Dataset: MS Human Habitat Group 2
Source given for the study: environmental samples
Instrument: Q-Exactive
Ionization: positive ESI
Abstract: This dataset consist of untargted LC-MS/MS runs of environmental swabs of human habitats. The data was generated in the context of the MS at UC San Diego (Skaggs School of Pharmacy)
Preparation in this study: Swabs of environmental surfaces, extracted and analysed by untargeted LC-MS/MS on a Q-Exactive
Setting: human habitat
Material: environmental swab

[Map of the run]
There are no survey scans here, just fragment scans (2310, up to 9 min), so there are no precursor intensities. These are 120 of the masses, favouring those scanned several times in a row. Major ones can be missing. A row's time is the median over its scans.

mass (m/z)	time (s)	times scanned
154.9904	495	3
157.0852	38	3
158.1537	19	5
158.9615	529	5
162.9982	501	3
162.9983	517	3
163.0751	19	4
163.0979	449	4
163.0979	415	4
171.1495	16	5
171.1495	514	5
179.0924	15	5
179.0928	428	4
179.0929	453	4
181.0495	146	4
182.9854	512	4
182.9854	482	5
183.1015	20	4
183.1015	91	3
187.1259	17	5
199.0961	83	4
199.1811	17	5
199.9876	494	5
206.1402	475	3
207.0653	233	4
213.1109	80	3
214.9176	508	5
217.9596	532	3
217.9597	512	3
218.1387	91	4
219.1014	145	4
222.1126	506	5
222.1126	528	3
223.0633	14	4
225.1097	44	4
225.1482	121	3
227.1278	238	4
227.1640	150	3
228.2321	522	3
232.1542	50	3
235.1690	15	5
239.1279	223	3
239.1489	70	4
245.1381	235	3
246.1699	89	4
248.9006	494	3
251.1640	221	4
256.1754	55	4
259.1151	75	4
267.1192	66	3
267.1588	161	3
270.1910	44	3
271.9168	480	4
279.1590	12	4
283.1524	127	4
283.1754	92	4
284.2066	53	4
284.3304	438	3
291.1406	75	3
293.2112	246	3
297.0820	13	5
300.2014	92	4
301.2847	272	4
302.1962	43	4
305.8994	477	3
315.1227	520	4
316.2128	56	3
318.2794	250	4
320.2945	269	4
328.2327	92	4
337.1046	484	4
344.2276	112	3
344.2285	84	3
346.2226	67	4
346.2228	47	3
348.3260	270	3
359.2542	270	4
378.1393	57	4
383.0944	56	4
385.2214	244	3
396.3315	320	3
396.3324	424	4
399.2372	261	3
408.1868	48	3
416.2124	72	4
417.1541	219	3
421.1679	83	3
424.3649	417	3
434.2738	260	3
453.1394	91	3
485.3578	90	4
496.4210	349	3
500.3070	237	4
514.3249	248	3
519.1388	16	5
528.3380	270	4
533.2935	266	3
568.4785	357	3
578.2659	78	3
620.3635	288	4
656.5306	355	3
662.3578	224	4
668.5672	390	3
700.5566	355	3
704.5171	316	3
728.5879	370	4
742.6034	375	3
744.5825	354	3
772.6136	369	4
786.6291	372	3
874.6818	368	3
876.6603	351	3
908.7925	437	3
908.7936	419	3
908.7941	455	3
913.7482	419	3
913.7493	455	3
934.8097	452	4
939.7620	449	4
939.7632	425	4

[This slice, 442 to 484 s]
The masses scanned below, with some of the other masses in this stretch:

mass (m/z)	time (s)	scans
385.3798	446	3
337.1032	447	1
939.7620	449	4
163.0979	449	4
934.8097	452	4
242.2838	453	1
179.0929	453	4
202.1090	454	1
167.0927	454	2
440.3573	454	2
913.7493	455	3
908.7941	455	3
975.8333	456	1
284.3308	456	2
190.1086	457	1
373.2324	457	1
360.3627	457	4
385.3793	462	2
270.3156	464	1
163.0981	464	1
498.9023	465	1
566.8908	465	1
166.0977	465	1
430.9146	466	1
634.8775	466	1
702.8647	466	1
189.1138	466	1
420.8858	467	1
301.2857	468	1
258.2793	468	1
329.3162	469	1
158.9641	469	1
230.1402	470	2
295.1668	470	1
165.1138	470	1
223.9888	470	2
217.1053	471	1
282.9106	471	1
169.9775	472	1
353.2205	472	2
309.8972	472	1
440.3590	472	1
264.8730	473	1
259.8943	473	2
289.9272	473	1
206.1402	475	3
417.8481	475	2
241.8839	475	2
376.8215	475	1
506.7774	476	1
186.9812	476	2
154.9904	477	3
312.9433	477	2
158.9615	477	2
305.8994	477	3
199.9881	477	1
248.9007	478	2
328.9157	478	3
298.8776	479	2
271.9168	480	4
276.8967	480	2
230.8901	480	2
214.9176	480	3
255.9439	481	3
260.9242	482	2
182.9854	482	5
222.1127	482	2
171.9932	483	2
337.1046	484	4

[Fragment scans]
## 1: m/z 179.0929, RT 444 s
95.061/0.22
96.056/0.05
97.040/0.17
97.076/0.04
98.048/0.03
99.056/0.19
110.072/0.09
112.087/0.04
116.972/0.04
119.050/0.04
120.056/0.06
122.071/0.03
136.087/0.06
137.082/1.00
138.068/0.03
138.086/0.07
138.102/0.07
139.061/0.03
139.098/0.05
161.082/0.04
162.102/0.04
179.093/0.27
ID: Ion C8H11N4O+, likely [M+H]+ of C8H10N4O; structure open. Confidence 0.83.
Annotated peaks:
  95.061 C5H7N2+ (C3H4N2O lost)
  96.056 C4H6N3+ (C4H5NO lost)
  97.040 C4H5N2O+ (C4H6N2 lost)
  99.056 C4H7N2O+ (C4H4N2 lost)
  110.072 C5H8N3+ (C3H3NO lost)
  120.056 C6H6N3+ (C2H5NO lost)
  136.087 C7H10N3+ (HNCO lost)
  137.082 C6H9N4+ (C2H2O lost)
  179.093 precursor

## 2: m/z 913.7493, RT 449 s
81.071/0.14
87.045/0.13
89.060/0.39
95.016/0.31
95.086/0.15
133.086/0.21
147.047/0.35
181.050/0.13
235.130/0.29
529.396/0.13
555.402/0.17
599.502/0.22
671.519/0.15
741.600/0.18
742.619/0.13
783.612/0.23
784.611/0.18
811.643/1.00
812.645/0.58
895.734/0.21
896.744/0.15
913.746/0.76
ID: Ion C55H102NaO8+, likely [M+Na]+ of C55H102O8; structure open. This scan alone may not settle the call. Confidence 0.73.
Annotated peaks:
  95.086 C7H11+
  181.050 C9H9O4+
  235.130 C12H20NaO3+
  555.402 C33H56NaO5+
  741.600 C45H82NaO6+
  783.612 C47H84NaO7+
  811.643 C49H88NaO7+
  895.734 C55H100NaO7+ (H2O lost)
  896.744 C55H101NaO7+•
  913.746 precursor

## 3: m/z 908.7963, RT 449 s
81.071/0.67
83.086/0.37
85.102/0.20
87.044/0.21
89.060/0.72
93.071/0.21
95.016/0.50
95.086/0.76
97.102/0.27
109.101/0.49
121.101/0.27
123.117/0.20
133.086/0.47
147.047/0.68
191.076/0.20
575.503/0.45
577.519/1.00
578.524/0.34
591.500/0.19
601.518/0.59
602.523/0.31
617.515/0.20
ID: Elutes with scan 2, and together they fit one molecule, C55H102O8, as [M+Na]+ there and [M+NH4]+ here. Without that clue: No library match. No formula scored well. Low-mass fragments fit 123.117 C9H15+, 121.101 C9H13+, 109.101 C8H13+, 97.102 C7H13+, 95.086 C7H11+, 93.071 C7H9+, 89.060 C4H9O2+, 87.044 C4H7O2+, 85.102 C6H13+, 83.086 C6H11+, 81.071 C6H9+. Commonly read as 89.060 (polyethylene glycol unit), though other structures fit.

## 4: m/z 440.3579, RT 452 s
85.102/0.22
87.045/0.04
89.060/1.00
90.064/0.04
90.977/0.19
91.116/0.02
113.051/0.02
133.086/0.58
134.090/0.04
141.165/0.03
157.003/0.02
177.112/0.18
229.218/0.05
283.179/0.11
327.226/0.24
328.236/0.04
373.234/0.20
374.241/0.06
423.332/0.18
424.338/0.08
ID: Ion C22H50NO7+, likely [M+NH4]+ of C22H46O7; structure open. Confidence 0.86. Class: Organooxygen compounds.
Annotated peaks:
  85.102 C6H13+
  89.060 C4H9O2+
  423.332 C22H47O7+ (NH3 lost)
Structure candidates for C22H46O7 [M+NH4]+, most likely first:
  CCCCCCCCCCOCCOCCOCCOCCOCCOCCO 0.32
  CC(C)CCCCCCCOCCOCCOCCOCCOCCOCCO 0.04
  other 0.64

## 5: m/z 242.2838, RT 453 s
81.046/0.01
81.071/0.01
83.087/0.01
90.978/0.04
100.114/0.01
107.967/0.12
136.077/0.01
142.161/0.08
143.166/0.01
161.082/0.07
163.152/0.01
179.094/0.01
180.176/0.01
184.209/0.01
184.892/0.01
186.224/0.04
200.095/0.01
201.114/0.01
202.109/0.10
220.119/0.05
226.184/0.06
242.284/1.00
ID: Ion formula C16H36N+; adduct and structure open.

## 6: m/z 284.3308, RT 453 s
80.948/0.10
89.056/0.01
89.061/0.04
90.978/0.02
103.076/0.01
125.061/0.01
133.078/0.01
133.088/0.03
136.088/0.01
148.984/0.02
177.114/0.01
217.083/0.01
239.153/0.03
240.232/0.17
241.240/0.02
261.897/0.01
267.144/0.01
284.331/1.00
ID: Reads as inorganic or metal-containing ion. This scan alone may not settle the call. Confidence 0.78.

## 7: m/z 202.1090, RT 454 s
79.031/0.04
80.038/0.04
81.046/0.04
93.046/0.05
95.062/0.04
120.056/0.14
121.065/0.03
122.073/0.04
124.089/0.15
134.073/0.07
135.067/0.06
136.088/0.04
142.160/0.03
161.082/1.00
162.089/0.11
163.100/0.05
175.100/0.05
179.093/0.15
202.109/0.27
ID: Tentative composition C10H12N5+. Another ion of the same compound would help confirm this. Confidence 0.65.
Annotated peaks:
  120.056 C6H6N3+ (C4H6N2 lost)
  135.067 C6H7N4+ (C4H5N lost)
  161.082 C8H9N4+ (C2H3N lost)
  162.089 C8H10N4+•
  202.109 precursor

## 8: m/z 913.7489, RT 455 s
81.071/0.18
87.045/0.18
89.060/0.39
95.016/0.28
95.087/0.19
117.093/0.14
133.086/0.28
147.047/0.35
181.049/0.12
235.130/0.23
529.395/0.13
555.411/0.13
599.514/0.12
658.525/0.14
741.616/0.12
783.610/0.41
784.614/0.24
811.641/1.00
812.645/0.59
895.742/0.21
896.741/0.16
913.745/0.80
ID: Tentative composition C55H102NaO8+. This scan alone may not settle the call.

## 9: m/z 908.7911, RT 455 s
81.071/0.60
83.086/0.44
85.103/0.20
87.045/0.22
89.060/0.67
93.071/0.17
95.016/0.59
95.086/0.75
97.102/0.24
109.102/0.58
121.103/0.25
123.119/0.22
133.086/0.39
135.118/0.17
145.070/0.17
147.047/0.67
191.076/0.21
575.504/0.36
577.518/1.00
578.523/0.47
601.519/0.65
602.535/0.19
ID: Comes out with scan 2, and the two masses fit one molecule, C55H102O8, as [M+Na]+ there and [M+NH4]+ here. So this ion is probably C55H106NO8+.

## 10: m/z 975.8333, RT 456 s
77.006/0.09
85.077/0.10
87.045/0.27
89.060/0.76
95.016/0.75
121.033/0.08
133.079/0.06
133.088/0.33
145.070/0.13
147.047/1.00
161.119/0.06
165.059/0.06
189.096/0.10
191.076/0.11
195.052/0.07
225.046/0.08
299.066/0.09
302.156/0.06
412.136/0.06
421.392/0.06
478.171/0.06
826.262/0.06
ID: Tentative composition C59H111N2O8+. Another ion of the same compound would help confirm this. Much of the strong signal is not assigned to this ion.

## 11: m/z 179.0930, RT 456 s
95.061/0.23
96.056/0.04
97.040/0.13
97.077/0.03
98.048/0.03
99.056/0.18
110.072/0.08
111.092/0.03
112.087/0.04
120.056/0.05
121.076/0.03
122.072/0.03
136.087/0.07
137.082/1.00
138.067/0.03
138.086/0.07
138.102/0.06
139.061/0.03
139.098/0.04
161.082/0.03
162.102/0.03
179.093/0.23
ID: Ion C8H11N4O+, likely [M+H]+ of C8H10N4O; structure open. Confidence 0.83.
Annotated peaks:
  95.061 C5H7N2+ (C3H4N2O lost)
  96.056 C4H6N3+ (C4H5NO lost)
  97.040 C4H5N2O+ (C4H6N2 lost)
  99.056 C4H7N2O+ (C4H4N2 lost)
  110.072 C5H8N3+ (C3H3NO lost)
  120.056 C6H6N3+ (C2H5NO lost)
  136.087 C7H10N3+ (HNCO lost)
  137.082 C6H9N4+ (C2H2O lost)
  179.093 precursor

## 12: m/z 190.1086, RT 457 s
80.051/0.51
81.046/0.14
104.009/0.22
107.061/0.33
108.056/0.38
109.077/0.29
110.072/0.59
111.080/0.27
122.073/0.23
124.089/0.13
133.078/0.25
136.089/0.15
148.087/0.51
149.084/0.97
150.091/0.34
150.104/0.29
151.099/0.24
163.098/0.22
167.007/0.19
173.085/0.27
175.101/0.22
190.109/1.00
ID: Ion formula C9H12N5+; adduct and structure open. This scan alone may not settle the call.

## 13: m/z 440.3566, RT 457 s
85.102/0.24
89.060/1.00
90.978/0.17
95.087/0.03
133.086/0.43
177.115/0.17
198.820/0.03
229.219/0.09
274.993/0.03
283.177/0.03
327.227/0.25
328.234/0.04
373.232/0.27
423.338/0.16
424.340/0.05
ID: Ion C22H50NO7+, likely [M+NH4]+ of C22H46O7; structure open. Confidence 0.86. Class: Organooxygen compounds.
Annotated peaks:
  85.102 C6H13+
  89.060 C4H9O2+
Structure candidates for C22H46O7 [M+NH4]+, most likely first:
  CCCCCCCCCCOCCOCCOCCOCCOCCOCCO 0.32
  CC(C)CCCCCCCOCCOCCOCCOCCOCCOCCO 0.04
  other 0.64

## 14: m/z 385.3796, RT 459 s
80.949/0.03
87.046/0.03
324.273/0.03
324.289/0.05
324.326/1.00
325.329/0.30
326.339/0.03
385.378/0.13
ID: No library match. Tentative formulas, best first: C23H49N2O2+ 0.23.

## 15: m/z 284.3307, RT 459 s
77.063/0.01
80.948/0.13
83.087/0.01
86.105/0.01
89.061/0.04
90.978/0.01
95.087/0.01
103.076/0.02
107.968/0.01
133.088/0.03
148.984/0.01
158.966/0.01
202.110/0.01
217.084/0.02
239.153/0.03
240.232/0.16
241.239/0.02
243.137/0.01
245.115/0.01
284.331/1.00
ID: Reads as inorganic or metal-containing ion. This scan alone may not settle the call. Confidence 0.78.

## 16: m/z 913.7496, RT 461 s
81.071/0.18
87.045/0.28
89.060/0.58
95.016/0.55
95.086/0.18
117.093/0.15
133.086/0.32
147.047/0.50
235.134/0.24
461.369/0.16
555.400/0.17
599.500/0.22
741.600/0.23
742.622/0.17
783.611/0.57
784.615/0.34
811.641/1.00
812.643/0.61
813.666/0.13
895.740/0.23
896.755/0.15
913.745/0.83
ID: Ion C55H102NaO8+, likely [M+Na]+ of C55H102O8; structure open. This scan alone may not settle the call. Confidence 0.73.
Annotated peaks:
  87.045 C4H7O2+
  95.086 C7H11+
  235.134 C14H19O3+
  555.400 C33H56NaO5+
  599.500 C37H68NaO4+
  741.600 C45H82NaO6+
  783.611 C47H84NaO7+
  811.641 C49H88NaO7+
  895.740 C55H100NaO7+ (H2O lost)
  913.745 precursor

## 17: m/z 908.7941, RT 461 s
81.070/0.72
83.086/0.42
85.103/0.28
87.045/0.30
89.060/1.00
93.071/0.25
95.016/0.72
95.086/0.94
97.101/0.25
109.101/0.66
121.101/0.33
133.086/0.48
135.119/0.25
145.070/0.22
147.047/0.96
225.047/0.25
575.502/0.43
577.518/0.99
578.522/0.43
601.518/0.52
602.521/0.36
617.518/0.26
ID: This mass peaks at the same time as that of scan 2, and together they fit one molecule, C55H102O8, as [M+Na]+ there and [M+NH4]+ here. So this ion is probably C55H106NO8+.

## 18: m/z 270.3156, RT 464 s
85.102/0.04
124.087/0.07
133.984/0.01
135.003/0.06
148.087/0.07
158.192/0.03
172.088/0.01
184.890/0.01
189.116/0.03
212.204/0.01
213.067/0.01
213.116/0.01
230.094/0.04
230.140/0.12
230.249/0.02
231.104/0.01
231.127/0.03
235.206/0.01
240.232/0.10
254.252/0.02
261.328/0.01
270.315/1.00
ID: Tentative composition C18H40N+.

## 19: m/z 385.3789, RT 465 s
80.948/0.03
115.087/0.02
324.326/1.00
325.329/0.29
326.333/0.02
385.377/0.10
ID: Ion C23H49N2O2+, likely [M+H]+ of C23H48N2O2; structure open. Confidence 0.72.
Annotated peaks:
  324.326 C21H42NO+ (C2H7NO lost)
  385.377 precursor
Structure candidates for C23H48N2O2 [M+H]+, most likely first:
  N,N-dimethyl-3-(octadecanoylamino)propan-1-amine oxide, CCCCCCCCCCCCCCCCCC(=O)NCCC[N+](C)(C)[O-] 0.49
  other 0.51

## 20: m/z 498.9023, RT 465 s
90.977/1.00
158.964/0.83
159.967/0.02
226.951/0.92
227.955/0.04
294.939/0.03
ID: Reads as salt cluster ion. Confidence 0.96.

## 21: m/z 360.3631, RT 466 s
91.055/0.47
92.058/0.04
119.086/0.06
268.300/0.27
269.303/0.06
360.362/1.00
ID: [M]+ of C25H46N; probably Cetalkonium, CCCCCCCCCCCCCCCC[N+](C)(C)Cc1ccccc1 or a near isomer. Confidence 0.79. Class: Benzene and substituted derivatives.
Annotated peaks:
  91.055 C7H7+
  119.086 C9H11+
  268.300 C18H38N+ (C7H8 lost)
  360.362 precursor

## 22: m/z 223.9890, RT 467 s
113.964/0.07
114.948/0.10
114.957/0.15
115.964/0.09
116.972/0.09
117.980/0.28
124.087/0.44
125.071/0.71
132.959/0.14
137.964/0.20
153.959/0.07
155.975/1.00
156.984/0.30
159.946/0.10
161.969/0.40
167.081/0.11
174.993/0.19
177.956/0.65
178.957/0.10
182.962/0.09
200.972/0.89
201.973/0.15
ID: Reads as inorganic or metal-containing ion. Confidence 0.80.

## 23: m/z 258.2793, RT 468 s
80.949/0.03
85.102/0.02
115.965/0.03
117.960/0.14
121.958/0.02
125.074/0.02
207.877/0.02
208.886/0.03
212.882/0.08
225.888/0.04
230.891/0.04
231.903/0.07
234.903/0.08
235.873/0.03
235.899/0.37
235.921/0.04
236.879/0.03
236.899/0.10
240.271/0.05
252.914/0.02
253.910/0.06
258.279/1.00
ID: Reads as inorganic or metal-containing ion. Confidence 0.80.

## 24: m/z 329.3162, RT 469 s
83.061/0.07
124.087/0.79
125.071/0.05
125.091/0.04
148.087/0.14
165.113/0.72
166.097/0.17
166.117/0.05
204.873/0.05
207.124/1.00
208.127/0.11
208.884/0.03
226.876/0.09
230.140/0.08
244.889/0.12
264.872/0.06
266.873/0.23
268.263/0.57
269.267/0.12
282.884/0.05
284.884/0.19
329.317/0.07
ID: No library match. No formula scored well. Low-mass fragments fit 124.087 C6H10N3+, 83.061 C4H7N2+.

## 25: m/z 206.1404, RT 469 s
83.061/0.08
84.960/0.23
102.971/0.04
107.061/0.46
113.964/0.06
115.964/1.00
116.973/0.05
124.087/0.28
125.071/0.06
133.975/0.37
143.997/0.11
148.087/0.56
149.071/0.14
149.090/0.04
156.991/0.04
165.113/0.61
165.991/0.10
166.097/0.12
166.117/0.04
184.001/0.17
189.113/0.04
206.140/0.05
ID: Tentative composition C10H16N5+. This scan alone may not settle the call.

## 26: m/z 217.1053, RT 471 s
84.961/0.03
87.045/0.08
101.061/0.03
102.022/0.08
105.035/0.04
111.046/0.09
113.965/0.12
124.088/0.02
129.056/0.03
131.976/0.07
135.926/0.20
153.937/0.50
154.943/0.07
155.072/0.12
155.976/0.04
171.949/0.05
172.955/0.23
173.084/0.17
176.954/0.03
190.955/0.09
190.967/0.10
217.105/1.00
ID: Tentative composition C9H14N4NaO+. This spectrum alone may not be enough to confirm it.

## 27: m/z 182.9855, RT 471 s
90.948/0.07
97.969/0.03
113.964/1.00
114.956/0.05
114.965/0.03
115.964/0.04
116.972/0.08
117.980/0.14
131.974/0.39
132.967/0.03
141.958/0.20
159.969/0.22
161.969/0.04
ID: Reads as inorganic or metal-containing ion. Confidence 0.80.

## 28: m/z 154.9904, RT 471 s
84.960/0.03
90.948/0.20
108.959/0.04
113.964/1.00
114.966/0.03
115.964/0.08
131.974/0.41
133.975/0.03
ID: Reads as inorganic or metal-containing ion. Confidence 0.80.

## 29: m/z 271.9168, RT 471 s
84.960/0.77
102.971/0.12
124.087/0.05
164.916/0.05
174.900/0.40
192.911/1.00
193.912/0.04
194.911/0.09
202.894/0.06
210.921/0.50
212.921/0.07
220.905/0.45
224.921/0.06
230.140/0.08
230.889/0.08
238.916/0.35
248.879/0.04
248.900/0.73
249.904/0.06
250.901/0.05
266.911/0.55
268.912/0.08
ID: Reads as inorganic or metal-containing ion. Confidence 0.80.

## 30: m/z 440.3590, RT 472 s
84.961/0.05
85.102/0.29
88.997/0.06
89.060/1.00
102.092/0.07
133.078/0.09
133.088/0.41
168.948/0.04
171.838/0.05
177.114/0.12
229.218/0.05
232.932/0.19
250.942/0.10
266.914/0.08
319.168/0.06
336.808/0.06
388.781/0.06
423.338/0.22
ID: Ion formula C22H50NO7+; adduct and structure open. This scan alone may not settle the call.

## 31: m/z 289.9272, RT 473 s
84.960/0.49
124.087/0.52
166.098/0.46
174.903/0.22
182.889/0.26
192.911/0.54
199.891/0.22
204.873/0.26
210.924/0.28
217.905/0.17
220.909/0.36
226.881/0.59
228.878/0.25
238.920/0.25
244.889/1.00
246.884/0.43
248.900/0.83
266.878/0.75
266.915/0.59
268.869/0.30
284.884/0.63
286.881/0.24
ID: Reads as inorganic or metal-containing ion. Confidence 0.80.

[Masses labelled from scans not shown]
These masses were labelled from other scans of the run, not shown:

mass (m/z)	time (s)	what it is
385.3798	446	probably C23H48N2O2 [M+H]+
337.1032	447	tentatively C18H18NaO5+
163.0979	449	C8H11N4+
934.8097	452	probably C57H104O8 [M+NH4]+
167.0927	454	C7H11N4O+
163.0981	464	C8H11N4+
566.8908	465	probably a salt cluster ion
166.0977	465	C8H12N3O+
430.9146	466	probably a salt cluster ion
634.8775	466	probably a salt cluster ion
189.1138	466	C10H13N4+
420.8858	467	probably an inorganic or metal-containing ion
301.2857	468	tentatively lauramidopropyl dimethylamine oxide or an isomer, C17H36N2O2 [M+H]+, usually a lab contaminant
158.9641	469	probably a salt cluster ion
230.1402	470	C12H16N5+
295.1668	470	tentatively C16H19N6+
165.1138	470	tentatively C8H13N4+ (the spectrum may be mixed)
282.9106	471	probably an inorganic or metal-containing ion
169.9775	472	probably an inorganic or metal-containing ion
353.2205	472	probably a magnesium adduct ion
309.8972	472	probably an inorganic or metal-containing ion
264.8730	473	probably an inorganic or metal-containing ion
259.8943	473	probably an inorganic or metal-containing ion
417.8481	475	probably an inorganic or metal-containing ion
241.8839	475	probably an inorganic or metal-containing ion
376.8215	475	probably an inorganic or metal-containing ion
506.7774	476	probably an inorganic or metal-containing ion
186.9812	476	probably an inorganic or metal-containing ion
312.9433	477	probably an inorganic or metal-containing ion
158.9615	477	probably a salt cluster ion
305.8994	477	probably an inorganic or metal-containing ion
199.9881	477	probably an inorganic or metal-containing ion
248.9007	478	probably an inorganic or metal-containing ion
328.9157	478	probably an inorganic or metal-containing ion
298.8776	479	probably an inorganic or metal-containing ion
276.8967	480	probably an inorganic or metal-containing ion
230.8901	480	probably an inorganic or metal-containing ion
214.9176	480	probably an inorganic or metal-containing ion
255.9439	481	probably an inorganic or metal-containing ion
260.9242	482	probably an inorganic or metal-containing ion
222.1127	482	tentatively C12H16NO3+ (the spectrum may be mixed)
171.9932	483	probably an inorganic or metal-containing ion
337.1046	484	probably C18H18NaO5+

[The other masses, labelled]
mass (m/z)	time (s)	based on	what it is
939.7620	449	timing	probably [M+Na]+ of the molecule that gives 934.8097 (C57H104O8)
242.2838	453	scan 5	probably C16H36N+
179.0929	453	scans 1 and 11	probably C8H10N4O [M+H]+
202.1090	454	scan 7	tentatively C10H12N5+
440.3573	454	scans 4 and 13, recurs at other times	probably C22H46O7 [M+NH4]+ (perhaps background, or a peak's tail)
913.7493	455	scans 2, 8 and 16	probably C55H102O8 [M+Na]+
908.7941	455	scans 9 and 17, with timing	probably [M+NH4]+ of the molecule that gives 913.7493 (C55H102O8)
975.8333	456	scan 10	tentatively C59H111N2O8+ (the spectrum may be mixed)
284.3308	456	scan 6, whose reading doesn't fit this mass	no label
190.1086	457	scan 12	probably C9H12N5+
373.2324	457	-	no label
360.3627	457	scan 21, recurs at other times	likely Cetalkonium or an isomer, C25H46N [M]+, usually a lab contaminant (perhaps background, or a peak's tail)
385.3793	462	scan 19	probably C23H48N2O2 [M+H]+
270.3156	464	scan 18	tentatively C18H40N+
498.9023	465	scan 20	probably a salt cluster ion
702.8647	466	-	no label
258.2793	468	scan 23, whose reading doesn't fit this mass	no label
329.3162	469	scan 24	no label
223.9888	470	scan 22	probably an inorganic or metal-containing ion
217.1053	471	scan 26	tentatively C9H14N4NaO+
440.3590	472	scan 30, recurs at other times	probably C22H50NO7+ (perhaps background, or a peak's tail)
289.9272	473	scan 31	probably an inorganic or metal-containing ion
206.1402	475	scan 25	tentatively C10H16N5+
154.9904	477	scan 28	probably an inorganic or metal-containing ion
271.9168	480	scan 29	probably an inorganic or metal-containing ion
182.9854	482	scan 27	probably an inorganic or metal-containing ion

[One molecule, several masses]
- At 452 s, 2 masses probably come from one molecule, C57H104O8: 934.8097 [M+NH4]+ and 939.7620 [M+Na]+.
- At 455 s, 2 masses probably come from one molecule, C55H102O8: 913.7493 [M+Na]+ and 908.7941 [M+NH4]+.